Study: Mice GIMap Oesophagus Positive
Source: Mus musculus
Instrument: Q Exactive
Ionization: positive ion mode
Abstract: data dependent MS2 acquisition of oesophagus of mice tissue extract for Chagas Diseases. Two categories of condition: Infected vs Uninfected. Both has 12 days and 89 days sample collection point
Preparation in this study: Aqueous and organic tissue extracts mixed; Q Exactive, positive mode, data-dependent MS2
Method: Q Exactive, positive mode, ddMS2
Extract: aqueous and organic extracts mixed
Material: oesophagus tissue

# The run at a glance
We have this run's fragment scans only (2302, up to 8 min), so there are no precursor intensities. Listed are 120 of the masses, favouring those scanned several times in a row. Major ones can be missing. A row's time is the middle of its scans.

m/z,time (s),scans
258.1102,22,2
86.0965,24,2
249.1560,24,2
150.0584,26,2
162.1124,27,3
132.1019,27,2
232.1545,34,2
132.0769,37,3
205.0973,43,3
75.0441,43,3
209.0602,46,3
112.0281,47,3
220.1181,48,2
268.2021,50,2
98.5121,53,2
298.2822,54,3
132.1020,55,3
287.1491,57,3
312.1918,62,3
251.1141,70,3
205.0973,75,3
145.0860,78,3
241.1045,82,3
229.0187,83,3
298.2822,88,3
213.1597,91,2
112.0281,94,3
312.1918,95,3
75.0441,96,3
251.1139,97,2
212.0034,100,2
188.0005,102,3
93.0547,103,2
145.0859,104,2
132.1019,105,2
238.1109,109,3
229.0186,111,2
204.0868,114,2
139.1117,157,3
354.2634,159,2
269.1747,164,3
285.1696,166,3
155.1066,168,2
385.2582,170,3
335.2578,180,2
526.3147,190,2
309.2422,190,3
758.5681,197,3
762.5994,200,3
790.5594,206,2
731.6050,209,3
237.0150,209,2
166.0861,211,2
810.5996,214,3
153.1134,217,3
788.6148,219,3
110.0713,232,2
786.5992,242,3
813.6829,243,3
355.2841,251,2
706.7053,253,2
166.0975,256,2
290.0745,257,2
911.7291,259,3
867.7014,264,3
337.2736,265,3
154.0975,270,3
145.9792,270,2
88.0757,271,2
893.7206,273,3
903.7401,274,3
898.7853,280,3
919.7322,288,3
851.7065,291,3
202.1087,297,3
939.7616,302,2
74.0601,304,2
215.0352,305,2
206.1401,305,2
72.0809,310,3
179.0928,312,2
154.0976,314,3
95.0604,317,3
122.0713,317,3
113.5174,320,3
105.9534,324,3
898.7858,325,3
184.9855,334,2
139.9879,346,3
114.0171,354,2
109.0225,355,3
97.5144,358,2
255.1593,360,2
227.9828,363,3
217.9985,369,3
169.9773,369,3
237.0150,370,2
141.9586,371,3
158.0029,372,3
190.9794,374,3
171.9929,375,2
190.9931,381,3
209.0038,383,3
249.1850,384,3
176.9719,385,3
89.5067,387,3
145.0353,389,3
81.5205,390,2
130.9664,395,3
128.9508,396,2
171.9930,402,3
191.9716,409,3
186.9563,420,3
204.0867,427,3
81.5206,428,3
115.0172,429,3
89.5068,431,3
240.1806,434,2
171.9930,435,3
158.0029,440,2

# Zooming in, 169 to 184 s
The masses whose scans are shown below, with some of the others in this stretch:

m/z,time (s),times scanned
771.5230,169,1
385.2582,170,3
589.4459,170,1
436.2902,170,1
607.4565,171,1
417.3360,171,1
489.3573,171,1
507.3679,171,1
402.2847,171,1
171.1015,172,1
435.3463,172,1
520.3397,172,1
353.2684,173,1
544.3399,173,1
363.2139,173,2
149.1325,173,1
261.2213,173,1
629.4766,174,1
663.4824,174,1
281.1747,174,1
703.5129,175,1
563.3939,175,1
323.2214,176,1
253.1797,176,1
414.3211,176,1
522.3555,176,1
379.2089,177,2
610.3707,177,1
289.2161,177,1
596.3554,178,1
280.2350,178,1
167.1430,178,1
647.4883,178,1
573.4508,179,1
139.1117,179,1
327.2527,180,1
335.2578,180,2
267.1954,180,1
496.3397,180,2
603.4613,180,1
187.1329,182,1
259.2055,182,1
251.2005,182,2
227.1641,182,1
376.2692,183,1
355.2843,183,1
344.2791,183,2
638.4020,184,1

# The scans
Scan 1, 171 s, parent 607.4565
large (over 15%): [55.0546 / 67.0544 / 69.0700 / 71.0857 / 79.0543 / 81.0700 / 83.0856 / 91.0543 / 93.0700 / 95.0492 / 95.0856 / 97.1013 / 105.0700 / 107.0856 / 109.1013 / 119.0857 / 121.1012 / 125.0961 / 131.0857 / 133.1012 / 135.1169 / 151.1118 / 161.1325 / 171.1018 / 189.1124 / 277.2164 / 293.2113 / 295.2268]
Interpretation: Best ion formula, uncertain: C36H63O7+. Another ion of the same compound would help confirm this.
Fragment ions:
  295.2268: C18H31O3+
  293.2113: C18H29O3+
  277.2164: C18H29O2+
  189.1124: C9H17O4+
  171.1018: C9H15O3+
  161.1325: C12H17+
  151.1118: C10H15O+
  135.1169: C10H15+
  133.1012: C10H13+
  131.0857: C10H11+
  125.0961: C8H13O+
  121.1012: C9H13+
  119.0857: C9H11+
  109.1013: C8H13+
  107.0856: C8H11+
  105.0700: C8H9+
  97.1013: C7H13+
  95.0856: C7H11+
  95.0492: C6H7O+
  93.0700: C7H9+
  91.0543: C7H7+
  83.0856: C6H11+
  81.0700: C6H9+
  79.0543: C6H7+
  71.0857: C5H11+
  69.0700: C5H9+
  67.0544: C5H7+
  55.0546: C4H7+

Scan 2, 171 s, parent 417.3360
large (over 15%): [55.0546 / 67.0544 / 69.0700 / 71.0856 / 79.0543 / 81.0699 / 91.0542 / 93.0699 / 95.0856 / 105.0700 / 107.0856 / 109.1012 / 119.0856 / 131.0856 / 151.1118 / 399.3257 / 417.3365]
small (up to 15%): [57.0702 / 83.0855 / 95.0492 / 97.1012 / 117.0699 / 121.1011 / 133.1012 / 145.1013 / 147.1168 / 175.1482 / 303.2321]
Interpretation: Ion formula C27H45O3+; adduct and structure open.
Fragment ions:
  417.3365: C27H45O3+ (precursor)
  399.3257: C27H43O2+ (H2O lost)
  303.2321: C20H31O2+ (C7H14O lost)
  175.1482: C13H19+
  151.1118: C10H15O+
  147.1168: C11H15+
  145.1013: C11H13+
  133.1012: C10H13+
  131.0856: C10H11+
  121.1011: C9H13+
  119.0856: C9H11+
  117.0699: C9H9+
  109.1012: C8H13+
  107.0856: C8H11+
  105.0700: C8H9+
  97.1012: C7H13+
  95.0856: C7H11+
  95.0492: C6H7O+
  93.0699: C7H9+
  91.0542: C7H7+
  83.0855: C6H11+
  81.0699: C6H9+
  79.0543: C6H7+
  71.0856: C5H11+
  69.0700: C5H9+
  67.0544: C5H7+
  57.0702: C4H9+
  55.0546: C4H7+

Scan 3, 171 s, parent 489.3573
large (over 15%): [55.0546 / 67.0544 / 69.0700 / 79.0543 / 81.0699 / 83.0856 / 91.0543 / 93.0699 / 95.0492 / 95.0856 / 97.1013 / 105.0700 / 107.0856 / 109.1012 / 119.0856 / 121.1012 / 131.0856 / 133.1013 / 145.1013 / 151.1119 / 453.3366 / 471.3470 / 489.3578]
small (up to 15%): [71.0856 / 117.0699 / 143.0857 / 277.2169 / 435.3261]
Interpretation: Ion formula C30H49O5+; adduct and structure open.
Fragment ions:
  489.3578: C30H49O5+ (precursor)
  471.3470: C30H47O4+ (H2O lost)
  453.3366: C30H45O3+ (2 H2O lost)
  435.3261: C30H43O2+ (3 H2O lost)
  277.2169: C18H29O2+
  151.1119: C10H15O+
  145.1013: C11H13+
  143.0857: C11H11+
  133.1013: C10H13+
  131.0856: C10H11+
  121.1012: C9H13+
  119.0856: C9H11+
  117.0699: C9H9+
  109.1012: C8H13+
  107.0856: C8H11+
  105.0700: C8H9+
  97.1013: C7H13+
  95.0856: C7H11+
  95.0492: C6H7O+
  93.0699: C7H9+
  91.0543: C7H7+
  83.0856: C6H11+
  81.0699: C6H9+
  79.0543: C6H7+
  71.0856: C5H11+
  69.0700: C5H9+
  67.0544: C5H7+
  55.0546: C4H7+

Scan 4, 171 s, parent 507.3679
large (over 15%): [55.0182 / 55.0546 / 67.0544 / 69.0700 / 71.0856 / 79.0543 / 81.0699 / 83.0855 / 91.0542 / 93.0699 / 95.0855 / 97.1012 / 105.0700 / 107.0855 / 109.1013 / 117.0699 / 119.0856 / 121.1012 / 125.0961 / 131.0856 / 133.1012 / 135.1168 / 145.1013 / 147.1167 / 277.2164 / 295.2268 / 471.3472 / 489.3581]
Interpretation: Ion formula C30H51O6+; adduct and structure open.
Fragment ions:
  489.3581: C30H49O5+ (H2O lost)
  471.3472: C30H47O4+ (2 H2O lost)
  295.2268: C18H31O3+
  277.2164: C18H29O2+
  147.1167: C11H15+
  145.1013: C11H13+
  135.1168: C10H15+
  133.1012: C10H13+
  131.0856: C10H11+
  125.0961: C8H13O+
  121.1012: C9H13+
  119.0856: C9H11+
  117.0699: C9H9+
  109.1013: C8H13+
  107.0855: C8H11+
  105.0700: C8H9+
  97.1012: C7H13+
  95.0855: C7H11+
  93.0699: C7H9+
  91.0542: C7H7+
  83.0855: C6H11+
  81.0699: C6H9+
  79.0543: C6H7+
  71.0856: C5H11+
  69.0700: C5H9+
  67.0544: C5H7+
  55.0546: C4H7+
  55.0182: C3H3O+

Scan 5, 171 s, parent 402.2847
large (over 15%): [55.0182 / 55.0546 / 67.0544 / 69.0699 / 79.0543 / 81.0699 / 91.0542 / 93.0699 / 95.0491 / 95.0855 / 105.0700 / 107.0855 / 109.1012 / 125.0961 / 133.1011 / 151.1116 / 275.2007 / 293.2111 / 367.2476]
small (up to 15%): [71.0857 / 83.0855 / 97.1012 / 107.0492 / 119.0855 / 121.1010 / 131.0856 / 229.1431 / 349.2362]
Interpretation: Ion C21H40NO6+, likely [M+NH4]+ of C21H36O6; structure open.
Fragment ions:
  367.2476: C21H35O5+ (H2O + NH3 lost)
  349.2362: C21H33O4+ (2 H2O + NH3 lost)
  293.2111: C18H29O3+
  275.2007: C18H27O2+
  229.1431: C12H21O4+ (C9H19NO2 lost)
  151.1116: C10H15O+
  133.1011: C10H13+
  131.0856: C10H11+
  125.0961: C8H13O+
  121.1010: C9H13+
  119.0855: C9H11+
  109.1012: C8H13+
  107.0855: C8H11+
  107.0492: C7H7O+
  105.0700: C8H9+
  97.1012: C7H13+
  95.0855: C7H11+
  95.0491: C6H7O+
  93.0699: C7H9+
  91.0542: C7H7+
  83.0855: C6H11+
  81.0699: C6H9+
  79.0543: C6H7+
  71.0857: C5H11+
  69.0699: C5H9+
  67.0544: C5H7+
  55.0546: C4H7+
  55.0182: C3H3O+

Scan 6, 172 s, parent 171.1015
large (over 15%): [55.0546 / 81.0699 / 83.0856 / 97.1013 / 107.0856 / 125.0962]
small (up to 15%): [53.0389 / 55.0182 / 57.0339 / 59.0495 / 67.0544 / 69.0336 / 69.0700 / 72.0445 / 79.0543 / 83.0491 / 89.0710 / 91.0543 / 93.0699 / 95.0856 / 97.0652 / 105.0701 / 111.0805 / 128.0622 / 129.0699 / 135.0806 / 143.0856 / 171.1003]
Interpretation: Ion formula C9H15O3+; adduct and structure open. Likely class: Lactones.
Fragment ions:
  171.1003: C9H15O3+ (precursor)
  125.0962: C8H13O+ (CH2O2 lost)
  107.0856: C8H11+ (CH2O2 + H2O lost)
  97.1013: C7H13+ (C2H2O3 lost)
  93.0699: C7H9+ (C2H6O3 lost)
  83.0856: C6H11+ (C3H4O3 lost)
  83.0491: C5H7O+ (C4H8O2 lost)
  81.0699: C6H9+ (C3H6O3 lost)
  79.0543: C6H7+ (C3H8O3 lost)
  69.0700: C5H9+ (C4H6O3 lost)
  69.0336: C4H5O+ (C5H10O2 lost)
  67.0544: C5H7+ (C4H8O3 lost)
  55.0546: C4H7+ (C5H8O3 lost)
  55.0182: C3H3O+ (C6H12O2 lost)

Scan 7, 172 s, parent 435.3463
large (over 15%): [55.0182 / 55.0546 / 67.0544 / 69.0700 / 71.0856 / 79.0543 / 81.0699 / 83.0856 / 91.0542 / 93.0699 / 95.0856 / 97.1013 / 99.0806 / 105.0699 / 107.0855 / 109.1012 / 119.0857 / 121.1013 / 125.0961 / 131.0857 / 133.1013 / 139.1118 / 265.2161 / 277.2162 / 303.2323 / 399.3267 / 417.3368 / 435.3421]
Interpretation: Ion formula C27H47O4+; adduct and structure open.
Fragment ions:
  435.3421: C27H47O4+ (precursor)
  417.3368: C27H45O3+ (H2O lost)
  399.3267: C27H43O2+ (2 H2O lost)
  303.2323: C20H31O2+ (C7H16O2 lost)
  277.2162: C18H29O2+ (C9H18O2 lost)
  265.2161: C17H29O2+ (C10H18O2 lost)
  139.1118: C9H15O+
  133.1013: C10H13+
  131.0857: C10H11+
  125.0961: C8H13O+
  121.1013: C9H13+
  119.0857: C9H11+
  109.1012: C8H13+
  107.0855: C8H11+
  105.0699: C8H9+
  99.0806: C6H11O+
  97.1013: C7H13+
  95.0856: C7H11+
  93.0699: C7H9+
  91.0542: C7H7+
  83.0856: C6H11+
  81.0699: C6H9+
  79.0543: C6H7+
  71.0856: C5H11+
  69.0700: C5H9+
  67.0544: C5H7+
  55.0546: C4H7+
  55.0182: C3H3O+

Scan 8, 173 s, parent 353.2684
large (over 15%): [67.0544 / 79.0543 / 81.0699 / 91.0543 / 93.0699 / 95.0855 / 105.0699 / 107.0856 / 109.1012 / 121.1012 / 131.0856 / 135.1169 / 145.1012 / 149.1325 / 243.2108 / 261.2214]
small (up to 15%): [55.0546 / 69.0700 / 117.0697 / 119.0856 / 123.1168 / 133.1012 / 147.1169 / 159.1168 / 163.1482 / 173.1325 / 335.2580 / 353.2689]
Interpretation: A weak lead: MG 18:3, C21H36O4, [M+H]+.
Fragment ions:
  353.2689: C21H37O4+ (precursor)
  335.2580: C21H35O3+ (H2O lost)
  261.2214: C18H29O+ (C3H8O3 lost)
  243.2108: C18H27+
  173.1325: C13H17+
  163.1482: C12H19+ (C9H18O4 lost)
  159.1168: C12H15+
  149.1325: C11H17+
  147.1169: C11H15+
  145.1012: C11H13+
  135.1169: C10H15+
  133.1012: C10H13+
  131.0856: C10H11+
  123.1168: C9H15+
  121.1012: C9H13+
  119.0856: C9H11+
  117.0697: C9H9+
  109.1012: C8H13+
  107.0856: C8H11+
  105.0699: C8H9+
  95.0855: C7H11+
  93.0699: C7H9+
  91.0543: C7H7+
  81.0699: C6H9+
  79.0543: C6H7+
  69.0700: C5H9+
  67.0544: C5H7+
  55.0546: C4H7+

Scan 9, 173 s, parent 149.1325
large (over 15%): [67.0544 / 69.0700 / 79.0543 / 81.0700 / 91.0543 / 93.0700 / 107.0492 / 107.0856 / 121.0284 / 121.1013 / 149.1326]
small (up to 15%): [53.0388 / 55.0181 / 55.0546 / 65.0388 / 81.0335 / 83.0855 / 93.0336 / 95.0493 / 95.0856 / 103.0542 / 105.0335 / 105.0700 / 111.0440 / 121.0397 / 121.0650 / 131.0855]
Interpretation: Ion formula C11H17+; adduct and structure open.
Fragment ions:
  149.1326: C11H17+ (precursor)
  121.1013: C9H13+ (C2H4 lost)
  107.0856: C8H11+ (C3H6 lost)
  105.0700: C8H9+ (C3H8 lost)
  95.0856: C7H11+ (C4H6 lost)
  93.0700: C7H9+ (C4H8 lost)
  91.0543: C7H7+ (C4H10 lost)
  83.0855: C6H11+ (C5H6 lost)
  81.0700: C6H9+ (C5H8 lost)
  79.0543: C6H7+ (C5H10 lost)
  69.0700: C5H9+ (C6H8 lost)
  67.0544: C5H7+ (C6H10 lost)
  65.0388: C5H5+ (C6H12 lost)
  55.0546: C4H7+ (C7H10 lost)
  53.0388: C4H5+ (C7H12 lost)

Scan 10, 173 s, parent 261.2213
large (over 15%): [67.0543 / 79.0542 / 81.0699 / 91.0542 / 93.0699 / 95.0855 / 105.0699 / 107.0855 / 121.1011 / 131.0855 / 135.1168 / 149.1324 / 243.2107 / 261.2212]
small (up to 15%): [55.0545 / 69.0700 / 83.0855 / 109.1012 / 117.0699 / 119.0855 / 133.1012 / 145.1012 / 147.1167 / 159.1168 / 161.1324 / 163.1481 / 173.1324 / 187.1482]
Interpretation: Ion formula C18H29O+; adduct and structure open.
Fragment ions:
  261.2212: C18H29O+ (precursor)
  243.2107: C18H27+ (H2O lost)
  187.1482: C14H19+ (C4H10O lost)
  173.1324: C13H17+ (C5H12O lost)
  163.1481: C12H19+ (C6H10O lost)
  161.1324: C12H17+ (C6H12O lost)
  159.1168: C12H15+ (C6H14O lost)
  149.1324: C11H17+ (C7H12O lost)
  147.1167: C11H15+ (C7H14O lost)
  145.1012: C11H13+ (C7H16O lost)
  135.1168: C10H15+ (C8H14O lost)
  133.1012: C10H13+ (C8H16O lost)
  131.0855: C10H11+ (C8H18O lost)
  121.1011: C9H13+ (C9H16O lost)
  119.0855: C9H11+ (C9H18O lost)
  117.0699: C9H9+ (C9H20O lost)
  109.1012: C8H13+ (C10H16O lost)
  107.0855: C8H11+ (C10H18O lost)
  105.0699: C8H9+ (C10H20O lost)
  95.0855: C7H11+ (C11H18O lost)
  93.0699: C7H9+ (C11H20O lost)
  91.0542: C7H7+ (C11H22O lost)
  83.0855: C6H11+ (C12H18O lost)
  81.0699: C6H9+ (C12H20O lost)
  79.0542: C6H7+ (C12H22O lost)
  69.0700: C5H9+ (C13H20O lost)
  67.0543: C5H7+ (C13H22O lost)
  55.0545: C4H7+

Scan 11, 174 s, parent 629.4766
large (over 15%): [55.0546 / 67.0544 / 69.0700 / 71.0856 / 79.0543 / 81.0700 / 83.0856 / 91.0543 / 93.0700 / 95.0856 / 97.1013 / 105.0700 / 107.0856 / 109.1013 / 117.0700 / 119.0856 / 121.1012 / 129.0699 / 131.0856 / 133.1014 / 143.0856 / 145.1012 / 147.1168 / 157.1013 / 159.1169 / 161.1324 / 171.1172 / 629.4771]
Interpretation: Best ion formula, uncertain: C39H65O6+. Another ion of the same compound would help confirm this.
Fragment ions:
  629.4771: C39H65O6+ (precursor)
  171.1172: C13H15+
  161.1324: C12H17+
  159.1169: C12H15+
  157.1013: C12H13+
  147.1168: C11H15+
  145.1012: C11H13+
  143.0856: C11H11+
  133.1014: C10H13+
  131.0856: C10H11+
  129.0699: C10H9+
  121.1012: C9H13+
  119.0856: C9H11+
  117.0700: C9H9+
  109.1013: C8H13+
  107.0856: C8H11+
  105.0700: C8H9+
  97.1013: C7H13+
  95.0856: C7H11+
  93.0700: C7H9+
  91.0543: C7H7+
  83.0856: C6H11+
  81.0700: C6H9+
  79.0543: C6H7+
  71.0856: C5H11+
  69.0700: C5H9+
  67.0544: C5H7+
  55.0546: C4H7+

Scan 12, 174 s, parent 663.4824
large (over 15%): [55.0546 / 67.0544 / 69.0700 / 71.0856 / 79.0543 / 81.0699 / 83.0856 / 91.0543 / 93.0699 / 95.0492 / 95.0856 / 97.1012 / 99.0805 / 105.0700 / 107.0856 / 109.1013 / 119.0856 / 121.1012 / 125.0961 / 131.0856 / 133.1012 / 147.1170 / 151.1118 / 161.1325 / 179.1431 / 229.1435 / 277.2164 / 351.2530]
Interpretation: Candidate ion formulas, none certain: C39H67O8+ 0.84. Top candidate: [M+H]+ of C39H66O8. Assuming C39H67O8+: fragment formulas: 351.2530 C21H35O4+, 277.2164 C18H29O2+, 229.1435 C12H21O4+, 179.1431 C12H19O+, 161.1325 C12H17+, 151.1118 C10H15O+, 147.1170 C11H15+, 133.1012 C10H13+, 131.0856 C10H11+, 125.0961 C8H13O+, 121.1012 C9H13+, 119.0856 C9H11+, 109.1013 C8H13+, 107.0856 C8H11+, 105.0700 C8H9+, 99.0805 C6H11O+, 97.1012 C7H13+, 95.0856 C7H11+, 95.0492 C6H7O+, 93.0699 C7H9+, 91.0543 C7H7+, 83.0856 C6H11+, 81.0699 C6H9+, 79.0543 C6H7+, 71.0856 C5H11+, 69.0700 C5H9+, 67.0544 C5H7+, 55.0546 C4H7+.

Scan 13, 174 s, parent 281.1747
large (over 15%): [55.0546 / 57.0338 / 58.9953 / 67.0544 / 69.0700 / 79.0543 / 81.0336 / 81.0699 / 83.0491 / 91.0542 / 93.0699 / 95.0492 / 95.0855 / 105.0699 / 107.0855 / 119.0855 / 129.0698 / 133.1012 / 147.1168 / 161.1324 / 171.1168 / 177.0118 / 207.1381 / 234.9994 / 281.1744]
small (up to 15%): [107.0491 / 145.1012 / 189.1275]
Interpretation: Ion formula C16H25O4+; adduct and structure open.
Fragment ions:
  281.1744: C16H25O4+ (precursor)
  207.1381: C13H19O2+ (C3H6O2 lost)
  189.1275: C13H17O+ (C3H8O3 lost)
  171.1168: C13H15+
  161.1324: C12H17+ (C4H8O4 lost)
  147.1168: C11H15+ (C5H10O4 lost)
  145.1012: C11H13+ (C5H12O4 lost)
  133.1012: C10H13+ (C6H12O4 lost)
  129.0698: C10H9+
  119.0855: C9H11+ (C7H14O4 lost)
  107.0855: C8H11+ (C8H14O4 lost)
  107.0491: C7H7O+ (C9H18O3 lost)
  105.0699: C8H9+ (C8H16O4 lost)
  95.0855: C7H11+ (C9H14O4 lost)
  95.0492: C6H7O+ (C10H18O3 lost)
  93.0699: C7H9+ (C9H16O4 lost)
  91.0542: C7H7+ (C9H18O4 lost)
  83.0491: C5H7O+ (C11H18O3 lost)
  81.0699: C6H9+
  81.0336: C5H5O+
  79.0543: C6H7+
  69.0700: C5H9+
  67.0544: C5H7+
  57.0338: C3H5O+
  55.0546: C4H7+

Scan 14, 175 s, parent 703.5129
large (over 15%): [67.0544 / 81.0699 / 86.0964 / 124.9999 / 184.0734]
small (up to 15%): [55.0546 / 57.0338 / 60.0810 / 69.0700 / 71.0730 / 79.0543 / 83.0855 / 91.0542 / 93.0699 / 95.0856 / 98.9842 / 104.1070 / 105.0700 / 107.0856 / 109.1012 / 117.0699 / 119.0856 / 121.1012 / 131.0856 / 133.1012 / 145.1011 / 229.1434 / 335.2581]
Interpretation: Fragments with one fitting formula: 131.0856 C10H11+, 119.0856 C9H11+, 109.1012 C8H13+, 107.0856 C8H11+, 105.0700 C8H9+, 95.0856 C7H11+, 93.0699 C7H9+, 91.0542 C7H7+, 86.0964 C5H12N+, 81.0699 C6H9+, 79.0543 C6H7+, 69.0700 C5H9+, 67.0544 C5H7+, 60.0810 C3H10N+, 55.0546 C4H7+.

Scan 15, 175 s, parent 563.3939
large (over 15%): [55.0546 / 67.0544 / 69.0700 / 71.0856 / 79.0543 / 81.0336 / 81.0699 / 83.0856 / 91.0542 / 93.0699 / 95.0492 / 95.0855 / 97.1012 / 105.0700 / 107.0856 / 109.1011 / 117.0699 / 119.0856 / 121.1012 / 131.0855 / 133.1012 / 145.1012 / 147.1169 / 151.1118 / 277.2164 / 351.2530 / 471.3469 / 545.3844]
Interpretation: Ion formula C33H55O7+; adduct and structure open.
Fragment ions:
  545.3844: C33H53O6+ (H2O lost)
  471.3469: C30H47O4+ (C3H8O3 lost)
  351.2530: C21H35O4+
  277.2164: C18H29O2+
  151.1118: C10H15O+
  147.1169: C11H15+
  145.1012: C11H13+
  133.1012: C10H13+
  131.0855: C10H11+
  121.1012: C9H13+
  119.0856: C9H11+
  117.0699: C9H9+
  109.1011: C8H13+
  107.0856: C8H11+
  105.0700: C8H9+
  97.1012: C7H13+
  95.0855: C7H11+
  95.0492: C6H7O+
  93.0699: C7H9+
  91.0542: C7H7+
  83.0856: C6H11+
  81.0699: C6H9+
  81.0336: C5H5O+
  79.0543: C6H7+
  71.0856: C5H11+
  69.0700: C5H9+
  67.0544: C5H7+
  55.0546: C4H7+

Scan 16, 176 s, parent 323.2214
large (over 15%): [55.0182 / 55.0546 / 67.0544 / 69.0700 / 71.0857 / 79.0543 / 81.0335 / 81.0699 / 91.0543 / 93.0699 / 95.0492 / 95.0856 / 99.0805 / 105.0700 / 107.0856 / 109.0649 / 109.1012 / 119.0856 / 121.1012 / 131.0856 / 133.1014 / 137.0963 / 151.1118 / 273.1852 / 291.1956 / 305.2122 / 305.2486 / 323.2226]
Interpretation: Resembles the [M+H-H2O]+ spectrum of FA 18:3;O2 (m/z 293.2111); the precursor differs by +CH2O. Ion formula C19H31O4+. The formula is firmer than the structure.
Fragment ions:
  323.2226: C19H31O4+ (precursor)
  305.2122: C19H29O3+ (H2O lost)
  151.1118: C10H15O+ (C9H16O3 lost)
  137.0963: C9H13O+ (C10H18O3 lost)
  133.1014: C10H13+ (C9H18O4 lost)
  131.0856: C10H11+ (C9H20O4 lost)
  121.1012: C9H13+
  119.0856: C9H11+
  109.1012: C8H13+
  109.0649: C7H9O+
  107.0856: C8H11+
  105.0700: C8H9+
  99.0805: C6H11O+
  95.0856: C7H11+
  95.0492: C6H7O+
  93.0699: C7H9+
  91.0543: C7H7+
  81.0699: C6H9+
  81.0335: C5H5O+
  79.0543: C6H7+
  69.0700: C5H9+
  67.0544: C5H7+
  55.0546: C4H7+
  55.0182: C3H3O+

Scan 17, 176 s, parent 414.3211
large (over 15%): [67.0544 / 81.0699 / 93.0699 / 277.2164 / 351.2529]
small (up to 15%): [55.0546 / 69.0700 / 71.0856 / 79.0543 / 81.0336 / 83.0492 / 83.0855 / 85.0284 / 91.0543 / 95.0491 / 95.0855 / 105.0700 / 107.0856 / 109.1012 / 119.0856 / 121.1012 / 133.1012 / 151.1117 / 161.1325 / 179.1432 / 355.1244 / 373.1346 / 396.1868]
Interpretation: Best ion formula, uncertain: C23H44NO5+. Likely class: Fatty Acyls. A better scan would help confirm this.
Fragment ions:
  351.2529: C21H35O4+
  179.1432: C12H19O+
  161.1325: C12H17+
  151.1117: C10H15O+
  133.1012: C10H13+
  121.1012: C9H13+
  119.0856: C9H11+
  109.1012: C8H13+
  107.0856: C8H11+
  105.0700: C8H9+
  95.0855: C7H11+
  95.0491: C6H7O+
  93.0699: C7H9+
  91.0543: C7H7+
  85.0284: C4H5O2+
  83.0855: C6H11+
  83.0492: C5H7O+
  81.0699: C6H9+
  81.0336: C5H5O+
  79.0543: C6H7+
  71.0856: C5H11+
  69.0700: C5H9+
  67.0544: C5H7+
  55.0546: C4H7+

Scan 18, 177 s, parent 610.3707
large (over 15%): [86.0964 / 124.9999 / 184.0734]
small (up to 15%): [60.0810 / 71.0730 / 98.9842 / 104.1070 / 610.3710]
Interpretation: A weak lead: PC 21:1;O2, C29H56NO10P, [M+H]+.
Fragment ions:
  610.3710: C29H57NO10P+ (precursor)
  184.0734: C5H15NO4P+
  124.9999: C2H6O4P+
  98.9842: H4O4P+
  86.0964: C5H12N+
  60.0810: C3H10N+

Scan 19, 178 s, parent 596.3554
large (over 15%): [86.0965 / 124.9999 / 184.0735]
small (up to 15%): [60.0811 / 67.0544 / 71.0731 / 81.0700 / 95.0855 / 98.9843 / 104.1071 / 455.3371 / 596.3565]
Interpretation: Likely the lipid PC 20:1;O2 (C28H54NO10P, [M+H]+).
Fragment ions:
  596.3565: C28H55NO10P+ (precursor)
  184.0735: C5H15NO4P+
  124.9999: C2H6O4P+
  86.0965: C5H12N+
  60.0811: C3H10N+

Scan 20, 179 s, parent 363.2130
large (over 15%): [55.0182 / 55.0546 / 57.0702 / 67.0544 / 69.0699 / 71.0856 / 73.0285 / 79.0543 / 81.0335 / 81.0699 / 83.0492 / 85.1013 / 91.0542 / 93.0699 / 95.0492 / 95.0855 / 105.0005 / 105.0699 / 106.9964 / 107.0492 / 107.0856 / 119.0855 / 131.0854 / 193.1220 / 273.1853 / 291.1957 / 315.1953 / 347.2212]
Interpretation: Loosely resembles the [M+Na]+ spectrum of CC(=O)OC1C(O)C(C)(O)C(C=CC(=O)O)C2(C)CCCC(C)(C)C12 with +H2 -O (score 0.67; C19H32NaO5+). Fragments with one fitting formula: 131.0854 C10H11+, 119.0855 C9H11+, 107.0856 C8H11+, 107.0492 C7H7O+, 105.0699 C8H9+, 95.0855 C7H11+, 95.0492 C6H7O+, 93.0699 C7H9+, 91.0542 C7H7+, 85.1013 C6H13+, 83.0492 C5H7O+, 81.0699 C6H9+, 81.0335 C5H5O+, 79.0543 C6H7+, 73.0285 C3H5O2+, 71.0856 C5H11+, 69.0699 C5H9+, 67.0544 C5H7+, 57.0702 C4H9+, 55.0546 C4H7+, 55.0182 C3H3O+. Commonly read as 91.0542 (benzyl or tropylium), though other structures fit.

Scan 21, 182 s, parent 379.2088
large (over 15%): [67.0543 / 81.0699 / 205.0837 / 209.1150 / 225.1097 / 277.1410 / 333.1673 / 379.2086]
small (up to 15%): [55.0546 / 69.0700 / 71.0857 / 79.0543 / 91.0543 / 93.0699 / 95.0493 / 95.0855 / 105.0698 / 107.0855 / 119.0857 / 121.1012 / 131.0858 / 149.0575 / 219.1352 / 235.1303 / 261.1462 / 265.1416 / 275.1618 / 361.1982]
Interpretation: A weak lead: FA 18:3;O4 methyl ester, C19H32O6, [M+Na]+.
Fragment ions:
  379.2086: C19H32NaO6+ (precursor)
  361.1982: C19H30NaO5+ (H2O lost)
  333.1673: C17H26NaO5+ (C2H6O lost)
  277.1410: C14H22NaO4+ (C5H10O2 lost)
  275.1618: C15H24NaO3+ (C4H8O3 lost)
  265.1416: C13H22NaO4+ (C6H10O2 lost)
  261.1462: C14H22NaO3+ (C5H10O3 lost)
  235.1303: C12H20NaO3+ (C7H12O3 lost)
  225.1097: C10H18NaO4+ (C9H14O2 lost)
  219.1352: C12H20NaO2+ (C7H12O4 lost)
  209.1150: C10H18NaO3+ (C9H14O3 lost)
  205.0837: C10H14NaO3+ (C9H18O3 lost)
  149.0575: C7H10NaO2+
  131.0858: C10H11+
  121.1012: C9H13+
  119.0857: C9H11+
  107.0855: C8H11+
  105.0698: C8H9+
  95.0855: C7H11+
  95.0493: C6H7O+
  93.0699: C7H9+
  91.0543: C7H7+
  81.0699: C6H9+
  79.0543: C6H7+
  71.0857: C5H11+
  69.0700: C5H9+
  67.0543: C5H7+
  55.0546: C4H7+

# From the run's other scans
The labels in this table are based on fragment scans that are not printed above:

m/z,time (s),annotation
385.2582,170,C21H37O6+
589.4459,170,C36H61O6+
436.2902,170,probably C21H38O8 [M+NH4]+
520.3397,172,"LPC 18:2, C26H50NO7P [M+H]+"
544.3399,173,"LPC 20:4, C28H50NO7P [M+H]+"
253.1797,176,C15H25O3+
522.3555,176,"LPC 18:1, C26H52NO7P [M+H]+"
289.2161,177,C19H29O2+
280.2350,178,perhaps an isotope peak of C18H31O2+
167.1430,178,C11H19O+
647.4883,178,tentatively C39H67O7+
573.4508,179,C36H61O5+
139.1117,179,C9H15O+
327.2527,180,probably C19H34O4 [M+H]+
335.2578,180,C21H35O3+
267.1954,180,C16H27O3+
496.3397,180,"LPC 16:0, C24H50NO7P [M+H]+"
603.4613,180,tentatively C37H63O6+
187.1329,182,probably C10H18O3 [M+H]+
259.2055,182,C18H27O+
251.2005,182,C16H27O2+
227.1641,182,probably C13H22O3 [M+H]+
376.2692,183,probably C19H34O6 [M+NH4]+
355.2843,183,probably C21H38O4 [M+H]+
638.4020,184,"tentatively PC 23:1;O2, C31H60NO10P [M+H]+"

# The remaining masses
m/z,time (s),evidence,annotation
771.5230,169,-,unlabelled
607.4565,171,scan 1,tentatively C36H63O7+
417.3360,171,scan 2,C27H45O3+
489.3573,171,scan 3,C30H49O5+
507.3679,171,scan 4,C30H51O6+
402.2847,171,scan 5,probably C21H36O6 [M+NH4]+
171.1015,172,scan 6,C9H15O3+
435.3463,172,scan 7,C27H47O4+
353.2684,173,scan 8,"tentatively MG 18:3, C21H36O4 [M+H]+"
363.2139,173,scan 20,unlabelled
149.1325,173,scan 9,C11H17+
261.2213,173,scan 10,C18H29O+
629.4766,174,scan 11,tentatively C39H65O6+
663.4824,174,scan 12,unlabelled
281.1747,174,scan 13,C16H25O4+
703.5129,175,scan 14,unlabelled
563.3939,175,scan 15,C33H55O7+
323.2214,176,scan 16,C19H31O4+
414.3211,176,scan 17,tentatively C23H44NO5+
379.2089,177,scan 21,"tentatively FA 18:3;O4 methyl ester, C19H32O6 [M+Na]+"
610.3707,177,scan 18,"tentatively PC 21:1;O2, C29H56NO10P [M+H]+"
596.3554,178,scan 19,"likely PC 20:1;O2, C28H54NO10P [M+H]+"
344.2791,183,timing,probably [M+NH4]+ of the molecule that gives 327.2527 (C19H34O4)

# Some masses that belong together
- At 180 s, 2 masses probably come from one molecule, C19H34O4: 327.2527 [M+H]+ and 344.2791 [M+NH4]+.